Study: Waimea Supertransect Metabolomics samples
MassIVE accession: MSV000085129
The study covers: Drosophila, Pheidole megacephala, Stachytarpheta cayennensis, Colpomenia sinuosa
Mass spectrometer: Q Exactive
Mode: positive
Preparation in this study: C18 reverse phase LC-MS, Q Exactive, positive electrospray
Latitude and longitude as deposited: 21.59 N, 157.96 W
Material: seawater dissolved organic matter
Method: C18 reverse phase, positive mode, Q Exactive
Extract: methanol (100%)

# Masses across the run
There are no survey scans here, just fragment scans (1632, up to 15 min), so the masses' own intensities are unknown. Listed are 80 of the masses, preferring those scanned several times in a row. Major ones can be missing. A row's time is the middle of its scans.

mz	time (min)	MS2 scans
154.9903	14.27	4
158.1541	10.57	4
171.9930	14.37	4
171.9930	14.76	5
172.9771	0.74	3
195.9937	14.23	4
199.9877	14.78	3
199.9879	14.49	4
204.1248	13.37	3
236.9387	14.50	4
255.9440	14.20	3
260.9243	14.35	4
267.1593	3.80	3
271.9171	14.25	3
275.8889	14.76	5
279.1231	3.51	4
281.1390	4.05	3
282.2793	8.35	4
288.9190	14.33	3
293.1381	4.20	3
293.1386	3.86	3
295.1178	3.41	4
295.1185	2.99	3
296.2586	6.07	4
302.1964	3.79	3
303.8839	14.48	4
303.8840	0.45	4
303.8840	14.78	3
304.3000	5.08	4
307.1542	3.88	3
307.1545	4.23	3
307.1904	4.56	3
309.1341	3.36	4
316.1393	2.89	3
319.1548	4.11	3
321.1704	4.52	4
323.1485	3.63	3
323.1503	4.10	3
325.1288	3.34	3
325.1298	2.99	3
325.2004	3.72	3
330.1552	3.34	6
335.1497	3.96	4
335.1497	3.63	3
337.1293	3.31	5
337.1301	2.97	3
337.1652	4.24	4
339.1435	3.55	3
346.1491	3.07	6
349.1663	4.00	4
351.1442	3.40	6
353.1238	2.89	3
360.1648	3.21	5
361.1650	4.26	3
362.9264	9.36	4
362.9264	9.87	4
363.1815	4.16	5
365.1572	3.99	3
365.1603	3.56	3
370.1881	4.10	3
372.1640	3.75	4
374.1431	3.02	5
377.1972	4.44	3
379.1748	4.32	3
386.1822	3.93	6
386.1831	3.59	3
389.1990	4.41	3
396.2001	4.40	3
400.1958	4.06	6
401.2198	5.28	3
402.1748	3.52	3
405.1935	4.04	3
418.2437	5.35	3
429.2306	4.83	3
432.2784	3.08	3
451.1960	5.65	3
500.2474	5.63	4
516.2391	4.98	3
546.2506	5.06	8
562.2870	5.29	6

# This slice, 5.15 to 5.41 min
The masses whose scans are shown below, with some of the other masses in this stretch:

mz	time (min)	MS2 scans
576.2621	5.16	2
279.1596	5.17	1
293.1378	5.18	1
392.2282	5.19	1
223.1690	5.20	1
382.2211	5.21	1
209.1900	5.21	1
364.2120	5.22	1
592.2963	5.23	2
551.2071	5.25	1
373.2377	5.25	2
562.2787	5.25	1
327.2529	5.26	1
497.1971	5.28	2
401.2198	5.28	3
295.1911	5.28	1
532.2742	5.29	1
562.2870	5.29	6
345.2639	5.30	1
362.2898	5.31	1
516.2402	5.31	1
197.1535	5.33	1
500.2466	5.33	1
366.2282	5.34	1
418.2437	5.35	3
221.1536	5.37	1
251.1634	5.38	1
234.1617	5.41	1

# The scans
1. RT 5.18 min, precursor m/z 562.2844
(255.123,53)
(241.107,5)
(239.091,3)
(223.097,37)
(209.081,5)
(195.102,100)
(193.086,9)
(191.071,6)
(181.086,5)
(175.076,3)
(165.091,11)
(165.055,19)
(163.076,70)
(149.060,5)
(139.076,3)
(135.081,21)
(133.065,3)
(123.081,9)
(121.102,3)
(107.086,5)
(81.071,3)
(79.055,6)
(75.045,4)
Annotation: Ion formula probably C26H44NO12+.
Annotated peaks:
  255.123 C13H19O5+
  241.107 C12H17O5+
  223.097 C12H15O4+
  209.081 C11H13O4+
  195.102 C11H15O3+
  193.086 C11H13O3+
  191.071 C11H11O3+
  181.086 C10H13O3+
  165.091 C10H13O2+
  165.055 C9H9O3+
  163.076 C10H11O2+
  149.060 C9H9O2+
  135.081 C9H11O+
  123.081 C8H11O+
  107.086 C8H11+
  79.055 C6H7+

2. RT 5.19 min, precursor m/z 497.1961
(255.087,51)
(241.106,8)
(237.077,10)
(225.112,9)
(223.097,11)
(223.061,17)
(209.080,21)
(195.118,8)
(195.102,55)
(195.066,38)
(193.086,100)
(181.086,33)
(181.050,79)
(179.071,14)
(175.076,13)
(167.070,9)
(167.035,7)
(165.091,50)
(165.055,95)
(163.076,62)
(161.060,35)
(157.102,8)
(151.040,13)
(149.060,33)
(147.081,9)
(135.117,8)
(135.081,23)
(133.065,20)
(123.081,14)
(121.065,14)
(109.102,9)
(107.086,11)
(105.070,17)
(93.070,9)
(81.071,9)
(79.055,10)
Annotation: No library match. Ranked ion formulas (unconfirmed): C31H29O6+ 0.58. Under C31H29O6+: fragment formulas: 255.087 C12H15O6+, 237.077 C12H13O5+, 225.112 C12H17O4+, 223.097 C12H15O4+, 223.061 C11H11O5+, 195.118 C15H15+, 195.102 C11H15O3+, 195.066 C10H11O4+, 193.086 C11H13O3+, 181.086 C10H13O3+, 181.050 C9H9O4+, 179.071 C10H11O3+, 175.076 C11H11O2+, 167.070 C9H11O3+, 167.035 C8H7O4+, 165.091 C10H13O2+, 165.055 C9H9O3+, 163.076 C10H11O2+, 161.060 C10H9O2+, 157.102 C12H13+, 151.040 C8H7O3+, 149.060 C9H9O2+, 147.081 C10H11O+, 135.117 C10H15+, 135.081 C9H11O+, 133.065 C9H9O+, 123.081 C8H11O+, 121.065 C8H9O+, 109.102 C8H13+, 107.086 C8H11+, 105.070 C8H9+, 93.070 C7H9+, 81.071 C6H9+, 79.055 C6H7+.

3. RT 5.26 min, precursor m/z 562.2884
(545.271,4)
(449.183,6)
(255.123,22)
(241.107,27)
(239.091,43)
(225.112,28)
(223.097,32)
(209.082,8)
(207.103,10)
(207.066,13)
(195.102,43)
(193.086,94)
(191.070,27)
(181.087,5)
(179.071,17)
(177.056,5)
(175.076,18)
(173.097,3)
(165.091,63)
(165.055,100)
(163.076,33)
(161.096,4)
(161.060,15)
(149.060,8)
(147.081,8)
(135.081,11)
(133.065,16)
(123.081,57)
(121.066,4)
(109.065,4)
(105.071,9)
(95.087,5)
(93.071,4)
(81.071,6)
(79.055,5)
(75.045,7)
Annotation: Ion C26H44NO12+, likely [M+NH4]+ of C26H40O12; structure open.
Annotated peaks:
  449.183 C23H29O9+
  255.123 C13H19O5+
  241.107 C12H17O5+
  239.091 C12H15O5+
  225.112 C12H17O4+
  223.097 C12H15O4+
  209.082 C11H13O4+
  207.103 C12H15O3+
  207.066 C11H11O4+
  195.102 C11H15O3+
  193.086 C11H13O3+
  191.070 C11H11O3+
  181.087 C10H13O3+
  179.071 C10H11O3+
  177.056 C10H9O3+
  175.076 C11H11O2+
  165.091 C10H13O2+
  165.055 C9H9O3+
  163.076 C10H11O2+
  161.060 C10H9O2+
  149.060 C9H9O2+
  147.081 C10H11O+
  135.081 C9H11O+
  133.065 C9H9O+
  123.081 C8H11O+
  121.066 C8H9O+
  105.071 C8H9+
  95.087 C7H11+
  81.071 C6H9+
  79.055 C6H7+
  75.045 C3H7O2+

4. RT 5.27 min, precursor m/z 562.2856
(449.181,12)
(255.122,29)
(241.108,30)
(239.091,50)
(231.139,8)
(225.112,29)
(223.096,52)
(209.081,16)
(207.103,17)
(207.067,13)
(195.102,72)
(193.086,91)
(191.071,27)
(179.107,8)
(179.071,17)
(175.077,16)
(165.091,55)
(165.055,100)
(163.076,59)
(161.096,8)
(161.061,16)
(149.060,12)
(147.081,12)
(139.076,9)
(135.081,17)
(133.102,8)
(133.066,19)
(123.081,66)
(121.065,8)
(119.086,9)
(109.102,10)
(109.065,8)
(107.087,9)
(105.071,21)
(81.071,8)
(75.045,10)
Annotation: Ion C26H44NO12+, likely [M+NH4]+ of C26H40O12; structure open.
Annotated peaks:
  449.181 C23H29O9+
  241.108 C12H17O5+
  231.139 C15H19O2+
  209.081 C11H13O4+
  207.103 C12H15O3+
  207.067 C11H11O4+
  195.102 C11H15O3+
  193.086 C11H13O3+
  191.071 C11H11O3+
  179.107 C11H15O2+
  179.071 C10H11O3+
  175.077 C11H11O2+
  165.091 C10H13O2+
  165.055 C9H9O3+
  163.076 C10H11O2+
  161.096 C11H13O+
  161.061 C10H9O2+
  149.060 C9H9O2+
  147.081 C10H11O+
  139.076 C8H11O2+
  135.081 C9H11O+
  133.102 C10H13+
  133.066 C9H9O+
  123.081 C8H11O+
  121.065 C8H9O+
  119.086 C9H11+
  109.102 C8H13+
  109.065 C7H9O+
  107.087 C8H11+
  105.071 C8H9+
  81.071 C6H9+
  75.045 C3H7O2+

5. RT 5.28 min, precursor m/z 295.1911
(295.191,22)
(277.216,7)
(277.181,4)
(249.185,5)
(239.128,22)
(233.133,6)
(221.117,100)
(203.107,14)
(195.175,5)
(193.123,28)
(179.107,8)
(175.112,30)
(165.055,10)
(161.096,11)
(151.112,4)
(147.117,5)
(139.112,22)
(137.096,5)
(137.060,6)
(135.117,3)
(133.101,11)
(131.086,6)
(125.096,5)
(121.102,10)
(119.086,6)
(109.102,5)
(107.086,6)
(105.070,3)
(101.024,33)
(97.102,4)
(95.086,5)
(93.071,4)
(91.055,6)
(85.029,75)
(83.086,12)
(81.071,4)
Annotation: Ion C17H27O4+, likely [M+H]+ of C17H26O4; structure open.
Annotated peaks:
  295.191 precursor
  249.185 C16H25O2+ (loss of CH2O2)
  239.128 C13H19O4+ (loss of C4H8)
  221.117 C13H17O3+ (loss of C4H10O)
  195.175 C13H23O+
  193.123 C12H17O2+
  179.107 C11H15O2+
  175.112 C12H15O+
  165.055 C9H9O3+
  161.096 C11H13O+
  147.117 C11H15+
  139.112 C9H15O+
  137.096 C9H13O+
  137.060 C8H9O2+
  133.101 C10H13+
  131.086 C10H11+
  125.096 C8H13O+
  121.102 C9H13+
  119.086 C9H11+
  109.102 C8H13+
  107.086 C8H11+
  101.024 C4H5O3+
  97.102 C7H13+
  95.086 C7H11+
  93.071 C7H9+
  91.055 C7H7+
  85.029 C4H5O2+
  83.086 C6H11+
  81.071 C6H9+

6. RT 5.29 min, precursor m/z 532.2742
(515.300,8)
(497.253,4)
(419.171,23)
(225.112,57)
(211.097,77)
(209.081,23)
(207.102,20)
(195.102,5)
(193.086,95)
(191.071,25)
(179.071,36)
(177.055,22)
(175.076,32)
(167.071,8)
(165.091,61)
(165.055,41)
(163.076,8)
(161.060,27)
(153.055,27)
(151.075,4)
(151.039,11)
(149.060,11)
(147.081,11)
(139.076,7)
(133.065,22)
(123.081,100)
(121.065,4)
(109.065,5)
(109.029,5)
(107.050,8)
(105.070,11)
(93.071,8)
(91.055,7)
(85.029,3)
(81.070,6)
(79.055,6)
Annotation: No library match. Ranked ion formulas (unconfirmed): C25H42NO11+ 0.46. Small ions: 109.065 C7H9O+, 107.050 C7H7O+, 105.070 C8H9+, 93.071 C7H9+, 91.055 C7H7+, 81.070 C6H9+, 79.055 C6H7+.

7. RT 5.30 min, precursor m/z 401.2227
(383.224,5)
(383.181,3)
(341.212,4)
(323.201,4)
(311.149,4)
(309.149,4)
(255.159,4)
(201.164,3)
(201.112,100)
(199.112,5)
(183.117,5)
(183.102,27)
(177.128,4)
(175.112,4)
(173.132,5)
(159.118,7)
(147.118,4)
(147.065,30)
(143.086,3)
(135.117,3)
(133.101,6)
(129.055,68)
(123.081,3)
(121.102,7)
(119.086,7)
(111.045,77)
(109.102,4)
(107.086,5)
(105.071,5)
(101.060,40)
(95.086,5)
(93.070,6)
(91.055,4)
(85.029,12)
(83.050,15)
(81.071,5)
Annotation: The ion at 201.112 would be the monomer if this is a proton-bound dimer. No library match. No confident formula. Small ions: 159.118 C12H15+, 133.101 C10H13+, 121.102 C9H13+, 119.086 C9H11+, 111.045 C6H7O2+, 107.086 C8H11+, 101.060 C5H9O2+, 93.070 C7H9+, 85.029 C4H5O2+, 83.050 C5H7O+, 81.071 C6H9+.

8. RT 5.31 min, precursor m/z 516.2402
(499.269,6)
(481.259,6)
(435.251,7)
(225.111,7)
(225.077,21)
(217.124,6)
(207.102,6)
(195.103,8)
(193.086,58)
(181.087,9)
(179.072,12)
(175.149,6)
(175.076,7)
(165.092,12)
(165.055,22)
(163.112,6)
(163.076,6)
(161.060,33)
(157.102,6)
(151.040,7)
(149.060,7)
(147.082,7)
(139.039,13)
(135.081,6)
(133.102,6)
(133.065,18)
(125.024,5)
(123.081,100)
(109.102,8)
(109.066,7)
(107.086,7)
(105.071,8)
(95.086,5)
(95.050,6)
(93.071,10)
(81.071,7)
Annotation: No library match. Ranked ion formulas (unconfirmed): C31H34NO6+ 0.16. Small ions: 157.102 C12H13+, 135.081 C9H11O+, 133.102 C10H13+, 125.024 C6H5O3+, 109.102 C8H13+, 109.066 C7H9O+, 107.086 C8H11+, 105.071 C8H9+, 95.086 C7H11+, 95.050 C6H7O+, 93.071 C7H9+, 81.071 C6H9+.

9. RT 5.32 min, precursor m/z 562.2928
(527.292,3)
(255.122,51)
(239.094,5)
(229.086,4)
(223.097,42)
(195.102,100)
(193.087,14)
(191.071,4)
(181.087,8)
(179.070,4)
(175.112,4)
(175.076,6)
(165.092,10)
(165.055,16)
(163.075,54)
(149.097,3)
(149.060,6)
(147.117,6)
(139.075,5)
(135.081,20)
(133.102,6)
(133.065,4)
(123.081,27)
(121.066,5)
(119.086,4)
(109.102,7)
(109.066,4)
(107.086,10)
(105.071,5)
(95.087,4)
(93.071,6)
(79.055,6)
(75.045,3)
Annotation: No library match. No confident formula. Small ions: 165.092 C10H13O2+, 147.117 C11H15+, 135.081 C9H11O+, 133.102 C10H13+, 109.102 C8H13+, 107.086 C8H11+, 93.071 C7H9+, 79.055 C6H7+.

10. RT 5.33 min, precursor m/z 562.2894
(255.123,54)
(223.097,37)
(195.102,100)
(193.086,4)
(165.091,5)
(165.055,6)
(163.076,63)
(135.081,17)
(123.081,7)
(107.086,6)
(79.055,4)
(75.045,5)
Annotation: Ion formula probably C26H44NO12+.
Annotated peaks:
  255.123 C13H19O5+
  223.097 C12H15O4+
  195.102 C11H15O3+
  165.091 C10H13O2+
  165.055 C9H9O3+
  163.076 C10H11O2+
  135.081 C9H11O+
  123.081 C8H11O+
  107.086 C8H11+
  75.045 C3H7O2+

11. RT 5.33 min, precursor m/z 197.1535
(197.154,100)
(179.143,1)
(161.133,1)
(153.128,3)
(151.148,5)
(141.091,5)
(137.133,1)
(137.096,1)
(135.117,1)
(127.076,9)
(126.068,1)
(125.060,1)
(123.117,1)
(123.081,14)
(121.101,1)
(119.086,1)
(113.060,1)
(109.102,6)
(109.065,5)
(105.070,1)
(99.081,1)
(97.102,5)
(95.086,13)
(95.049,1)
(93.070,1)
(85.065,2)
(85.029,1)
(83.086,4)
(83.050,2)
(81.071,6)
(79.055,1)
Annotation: Composition C12H21O2+; not identified further.
Annotated peaks:
  197.154 precursor
  179.143 C12H19O+ (loss of H2O)
  161.133 C12H17+ (loss of 2 H2O)
  153.128 C10H17O+ (loss of C2H4O)
  151.148 C11H19+ (loss of CH2O2)
  141.091 C8H13O2+ (loss of C4H8)
  137.133 C10H17+ (loss of C2H4O2)
  137.096 C9H13O+ (loss of C3H8O)
  135.117 C10H15+ (loss of C2H6O2)
  127.076 C7H11O2+ (loss of C5H10)
  123.117 C9H15+ (loss of C3H6O2)
  123.081 C8H11O+ (loss of C4H10O)
  121.101 C9H13+ (loss of C3H8O2)
  119.086 C9H11+
  113.060 C6H9O2+ (loss of C6H12)
  109.102 C8H13+ (loss of C4H8O2)
  109.065 C7H9O+ (loss of C5H12O)
  99.081 C6H11O+ (loss of C6H10O)
  97.102 C7H13+
  95.086 C7H11+
  93.070 C7H9+
  85.065 C5H9O+
  83.086 C6H11+
  83.050 C5H7O+
  81.071 C6H9+
  79.055 C6H7+

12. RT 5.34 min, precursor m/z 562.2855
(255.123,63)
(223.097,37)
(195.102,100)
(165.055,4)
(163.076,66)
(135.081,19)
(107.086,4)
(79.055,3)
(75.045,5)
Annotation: Ion formula probably C26H44NO12+.
Annotated peaks:
  255.123 C13H19O5+
  223.097 C12H15O4+
  195.102 C11H15O3+
  163.076 C10H11O2+
  135.081 C9H11O+
  75.045 C3H7O2+

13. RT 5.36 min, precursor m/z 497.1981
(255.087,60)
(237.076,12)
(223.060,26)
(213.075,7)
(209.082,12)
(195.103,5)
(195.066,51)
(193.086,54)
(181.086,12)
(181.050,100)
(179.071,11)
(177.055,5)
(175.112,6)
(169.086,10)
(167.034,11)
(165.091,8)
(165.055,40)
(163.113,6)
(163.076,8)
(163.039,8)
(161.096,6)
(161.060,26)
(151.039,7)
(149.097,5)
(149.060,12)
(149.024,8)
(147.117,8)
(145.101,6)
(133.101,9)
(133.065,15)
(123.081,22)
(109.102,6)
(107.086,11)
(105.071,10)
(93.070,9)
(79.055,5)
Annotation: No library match. No confident formula. Small ions: 163.113 C11H15O+, 149.097 C10H13O+, 145.101 C11H13+, 133.101 C10H13+, 123.081 C8H11O+, 109.102 C8H13+, 107.086 C8H11+, 105.071 C8H9+, 93.070 C7H9+, 79.055 C6H7+.

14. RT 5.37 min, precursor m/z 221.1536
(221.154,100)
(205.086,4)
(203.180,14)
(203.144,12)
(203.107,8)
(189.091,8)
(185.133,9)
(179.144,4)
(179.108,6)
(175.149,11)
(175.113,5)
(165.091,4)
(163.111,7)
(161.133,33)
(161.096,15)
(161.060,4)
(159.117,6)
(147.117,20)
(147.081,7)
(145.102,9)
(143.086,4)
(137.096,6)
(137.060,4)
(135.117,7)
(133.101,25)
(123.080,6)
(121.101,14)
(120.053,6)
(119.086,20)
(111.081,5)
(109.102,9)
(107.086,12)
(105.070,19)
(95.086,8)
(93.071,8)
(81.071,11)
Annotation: Composition C14H21O2+; not identified further.
Annotated peaks:
  221.154 precursor
  203.144 C14H19O+ (loss of H2O)
  185.133 C14H17+ (loss of 2 H2O)
  179.144 C12H19O+ (loss of C2H2O)
  179.108 C11H15O2+ (loss of C3H6)
  175.149 C13H19+ (loss of CH2O2)
  175.113 C12H15O+ (loss of C2H6O)
  165.091 C10H13O2+ (loss of C4H8)
  161.133 C12H17+ (loss of C2H4O2)
  161.096 C11H13O+ (loss of C3H8O)
  159.117 C12H15+ (loss of C2H6O2)
  147.117 C11H15+ (loss of C3H6O2)
  147.081 C10H11O+ (loss of C4H10O)
  145.102 C11H13+ (loss of C3H8O2)
  143.086 C11H11+
  137.096 C9H13O+ (loss of C5H8O)
  137.060 C8H9O2+ (loss of C6H12)
  135.117 C10H15+ (loss of C4H6O2)
  133.101 C10H13+ (loss of C4H8O2)
  123.080 C8H11O+ (loss of C6H10O)
  121.101 C9H13+
  119.086 C9H11+
  111.081 C7H11O+
  109.102 C8H13+
  107.086 C8H11+
  105.070 C8H9+
  95.086 C7H11+
  93.071 C7H9+
  81.071 C6H9+

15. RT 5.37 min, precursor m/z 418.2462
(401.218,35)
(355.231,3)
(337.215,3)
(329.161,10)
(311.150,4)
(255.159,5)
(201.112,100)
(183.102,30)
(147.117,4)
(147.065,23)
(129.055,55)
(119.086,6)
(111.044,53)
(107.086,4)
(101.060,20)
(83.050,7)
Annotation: Composition C20H36NO8+; not identified further.
Annotated peaks:
  401.218 C20H33O8+ (loss of NH3)
  329.161 C16H25O7+ (loss of C4H11NO)
  255.159 C14H23O4+
  201.112 C10H17O4+
  183.102 C10H15O3+
  147.065 C6H11O4+
  129.055 C6H9O3+
  119.086 C9H11+
  111.044 C6H7O2+
  107.086 C8H11+
  101.060 C5H9O2+
  83.050 C5H7O+

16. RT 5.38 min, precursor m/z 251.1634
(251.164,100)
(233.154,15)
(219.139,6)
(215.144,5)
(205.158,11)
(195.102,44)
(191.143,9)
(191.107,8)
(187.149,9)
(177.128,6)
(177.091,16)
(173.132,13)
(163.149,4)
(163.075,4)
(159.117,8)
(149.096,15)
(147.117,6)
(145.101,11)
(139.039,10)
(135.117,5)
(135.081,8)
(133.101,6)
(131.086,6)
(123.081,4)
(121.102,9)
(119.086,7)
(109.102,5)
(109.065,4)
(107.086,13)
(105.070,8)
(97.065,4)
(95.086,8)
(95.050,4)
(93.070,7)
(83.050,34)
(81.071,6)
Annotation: Ion C15H23O3+, likely [M+H]+ of C15H22O3; structure open.
Annotated peaks:
  251.164 precursor
  233.154 C15H21O2+ (loss of H2O)
  219.139 C14H19O2+ (loss of CH4O)
  215.144 C15H19O+ (loss of 2 H2O)
  195.102 C11H15O3+ (loss of C4H8)
  191.143 C13H19O+ (loss of C2H4O2)
  191.107 C12H15O2+ (loss of C3H8O)
  187.149 C14H19+ (loss of CH2O2 + H2O)
  177.128 C12H17O+ (loss of C3H6O2)
  177.091 C11H13O2+ (loss of C4H10O)
  173.132 C13H17+ (loss of C2H6O3)
  163.149 C12H19+ (loss of C3H4O3)
  159.117 C12H15+ (loss of C3H8O3)
  149.096 C10H13O+
  147.117 C11H15+
  145.101 C11H13+
  139.039 C7H7O3+
  135.117 C10H15+
  135.081 C9H11O+
  133.101 C10H13+
  131.086 C10H11+
  123.081 C8H11O+
  121.102 C9H13+
  119.086 C9H11+
  109.102 C8H13+
  109.065 C7H9O+
  107.086 C8H11+
  105.070 C8H9+
  97.065 C6H9O+
  95.086 C7H11+
  95.050 C6H7O+
  93.070 C7H9+
  83.050 C5H7O+
  81.071 C6H9+

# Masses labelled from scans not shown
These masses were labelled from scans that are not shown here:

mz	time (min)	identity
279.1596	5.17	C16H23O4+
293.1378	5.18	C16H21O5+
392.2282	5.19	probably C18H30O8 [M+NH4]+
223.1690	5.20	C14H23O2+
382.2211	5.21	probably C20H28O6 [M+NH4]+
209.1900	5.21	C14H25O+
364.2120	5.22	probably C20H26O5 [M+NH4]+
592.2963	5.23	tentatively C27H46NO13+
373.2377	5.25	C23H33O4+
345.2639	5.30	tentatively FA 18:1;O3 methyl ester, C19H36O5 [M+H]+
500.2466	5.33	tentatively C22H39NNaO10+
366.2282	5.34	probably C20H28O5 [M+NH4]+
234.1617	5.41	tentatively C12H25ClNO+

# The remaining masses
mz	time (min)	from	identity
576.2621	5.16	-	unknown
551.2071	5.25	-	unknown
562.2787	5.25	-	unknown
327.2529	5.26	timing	probably [M+H-H2O]+ of the molecule that gives 345.2639 (tentatively FA 18:1;O3 methyl ester)
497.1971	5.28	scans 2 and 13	unknown
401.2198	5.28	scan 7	unknown
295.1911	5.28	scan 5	probably C17H26O4 [M+H]+
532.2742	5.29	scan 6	unknown
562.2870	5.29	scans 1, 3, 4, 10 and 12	probably C26H40O12 [M+NH4]+
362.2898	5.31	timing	probably [M+NH4]+ of the molecule that gives 345.2639 (tentatively FA 18:1;O3 methyl ester)
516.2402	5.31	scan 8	unknown
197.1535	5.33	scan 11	C12H21O2+
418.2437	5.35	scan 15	C20H36NO8+
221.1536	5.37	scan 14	C14H21O2+
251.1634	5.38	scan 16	probably C15H22O3 [M+H]+

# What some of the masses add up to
- At 5.30 min, 3 masses probably come from one molecule, tentatively FA 18:1;O3 methyl ester (C19H36O5): 345.2639 [M+H]+, 362.2898 [M+NH4]+ and 327.2529 [M+H-H2O]+.